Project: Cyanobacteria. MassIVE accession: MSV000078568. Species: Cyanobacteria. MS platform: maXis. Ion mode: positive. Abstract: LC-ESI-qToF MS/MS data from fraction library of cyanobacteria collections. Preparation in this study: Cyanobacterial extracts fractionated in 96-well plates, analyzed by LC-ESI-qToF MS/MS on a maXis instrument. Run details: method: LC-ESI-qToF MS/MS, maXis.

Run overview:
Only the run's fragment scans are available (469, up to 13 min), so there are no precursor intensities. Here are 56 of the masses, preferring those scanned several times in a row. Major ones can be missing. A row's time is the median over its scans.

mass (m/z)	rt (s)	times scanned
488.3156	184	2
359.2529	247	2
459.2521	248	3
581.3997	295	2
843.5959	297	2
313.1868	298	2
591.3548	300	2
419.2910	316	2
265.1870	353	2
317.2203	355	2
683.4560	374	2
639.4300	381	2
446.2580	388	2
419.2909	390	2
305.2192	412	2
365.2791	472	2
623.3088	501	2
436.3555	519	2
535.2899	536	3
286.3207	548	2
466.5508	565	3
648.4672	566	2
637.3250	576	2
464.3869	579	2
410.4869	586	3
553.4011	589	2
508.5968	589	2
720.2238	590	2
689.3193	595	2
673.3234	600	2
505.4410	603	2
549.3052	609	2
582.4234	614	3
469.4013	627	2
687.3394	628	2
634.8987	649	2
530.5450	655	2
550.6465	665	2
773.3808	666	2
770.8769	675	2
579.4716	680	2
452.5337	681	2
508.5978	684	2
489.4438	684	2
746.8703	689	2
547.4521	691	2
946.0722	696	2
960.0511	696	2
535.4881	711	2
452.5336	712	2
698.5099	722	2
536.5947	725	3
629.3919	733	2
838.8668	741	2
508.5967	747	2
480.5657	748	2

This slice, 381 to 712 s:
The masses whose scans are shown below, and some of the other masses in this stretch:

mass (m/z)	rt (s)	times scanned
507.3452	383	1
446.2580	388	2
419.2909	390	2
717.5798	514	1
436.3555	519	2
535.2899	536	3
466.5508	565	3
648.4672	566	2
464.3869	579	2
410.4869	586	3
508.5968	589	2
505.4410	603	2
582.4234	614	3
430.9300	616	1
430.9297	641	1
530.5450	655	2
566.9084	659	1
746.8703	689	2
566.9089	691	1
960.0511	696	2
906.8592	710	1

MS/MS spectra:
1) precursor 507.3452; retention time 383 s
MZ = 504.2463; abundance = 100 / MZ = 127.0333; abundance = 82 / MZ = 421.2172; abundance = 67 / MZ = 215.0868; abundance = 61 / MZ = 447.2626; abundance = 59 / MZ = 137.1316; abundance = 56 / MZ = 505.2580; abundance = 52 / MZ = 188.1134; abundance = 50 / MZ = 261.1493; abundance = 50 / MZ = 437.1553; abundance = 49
Tentative composition C26H52O7P+. This ion alone may not settle the call.

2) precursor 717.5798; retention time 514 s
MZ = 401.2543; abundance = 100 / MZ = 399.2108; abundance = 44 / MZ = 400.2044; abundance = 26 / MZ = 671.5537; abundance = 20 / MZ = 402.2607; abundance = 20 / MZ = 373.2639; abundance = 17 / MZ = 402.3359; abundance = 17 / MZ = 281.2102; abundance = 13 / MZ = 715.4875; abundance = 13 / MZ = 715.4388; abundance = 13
Tentative composition C43H82KO5+. This ion alone may not settle the call. Some main peaks are unassigned, so the spectrum may be mixed.

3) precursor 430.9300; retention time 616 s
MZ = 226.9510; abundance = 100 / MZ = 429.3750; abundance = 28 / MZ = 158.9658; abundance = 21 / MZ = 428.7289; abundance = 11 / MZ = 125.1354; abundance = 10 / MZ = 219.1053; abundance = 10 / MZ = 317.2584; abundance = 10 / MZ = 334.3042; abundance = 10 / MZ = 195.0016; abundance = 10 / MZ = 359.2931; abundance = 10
Likely inorganic or metal-containing ion. This scan alone may not settle the call.

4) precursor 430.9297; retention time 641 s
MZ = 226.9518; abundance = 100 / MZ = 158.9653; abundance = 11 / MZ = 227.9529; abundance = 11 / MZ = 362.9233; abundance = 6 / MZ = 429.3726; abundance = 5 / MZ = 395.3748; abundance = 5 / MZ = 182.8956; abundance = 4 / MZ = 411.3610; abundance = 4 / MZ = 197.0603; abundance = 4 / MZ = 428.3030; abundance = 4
Likely inorganic or metal-containing ion. This scan alone may not settle the call.

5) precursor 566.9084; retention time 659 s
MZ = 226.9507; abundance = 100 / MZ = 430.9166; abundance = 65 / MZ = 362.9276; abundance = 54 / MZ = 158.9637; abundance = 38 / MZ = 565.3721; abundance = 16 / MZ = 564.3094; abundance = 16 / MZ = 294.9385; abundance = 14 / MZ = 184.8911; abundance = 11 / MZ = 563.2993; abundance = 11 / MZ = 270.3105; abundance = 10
Likely inorganic or metal-containing ion. This scan alone may not settle the call.

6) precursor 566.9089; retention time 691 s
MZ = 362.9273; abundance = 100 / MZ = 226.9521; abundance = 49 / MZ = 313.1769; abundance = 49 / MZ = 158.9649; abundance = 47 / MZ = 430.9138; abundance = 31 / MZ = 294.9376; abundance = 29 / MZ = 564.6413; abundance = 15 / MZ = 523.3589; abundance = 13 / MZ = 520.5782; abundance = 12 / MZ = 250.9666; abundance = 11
Likely inorganic or metal-containing ion. This scan alone may not settle the call.

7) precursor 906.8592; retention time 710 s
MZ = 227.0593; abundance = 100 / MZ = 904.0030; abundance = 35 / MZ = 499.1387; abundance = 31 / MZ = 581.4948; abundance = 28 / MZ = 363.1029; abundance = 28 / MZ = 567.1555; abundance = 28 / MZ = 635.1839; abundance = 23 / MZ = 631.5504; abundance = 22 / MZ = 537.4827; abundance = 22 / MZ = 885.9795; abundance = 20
Tentative composition C57H112NO6+. This scan alone may not settle the call.

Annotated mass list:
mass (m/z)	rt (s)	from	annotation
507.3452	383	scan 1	tentatively C26H52O7P+
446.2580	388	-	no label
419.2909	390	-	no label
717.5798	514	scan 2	tentatively C43H82KO5+ (the spectrum may be mixed)
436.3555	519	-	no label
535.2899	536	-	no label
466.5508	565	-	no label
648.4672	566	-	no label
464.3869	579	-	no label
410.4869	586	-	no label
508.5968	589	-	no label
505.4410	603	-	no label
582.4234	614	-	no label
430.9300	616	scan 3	probably an inorganic or metal-containing ion
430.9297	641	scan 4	probably an inorganic or metal-containing ion
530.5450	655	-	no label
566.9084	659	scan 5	probably an inorganic or metal-containing ion
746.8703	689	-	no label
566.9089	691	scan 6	probably an inorganic or metal-containing ion
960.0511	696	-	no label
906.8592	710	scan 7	tentatively C57H112NO6+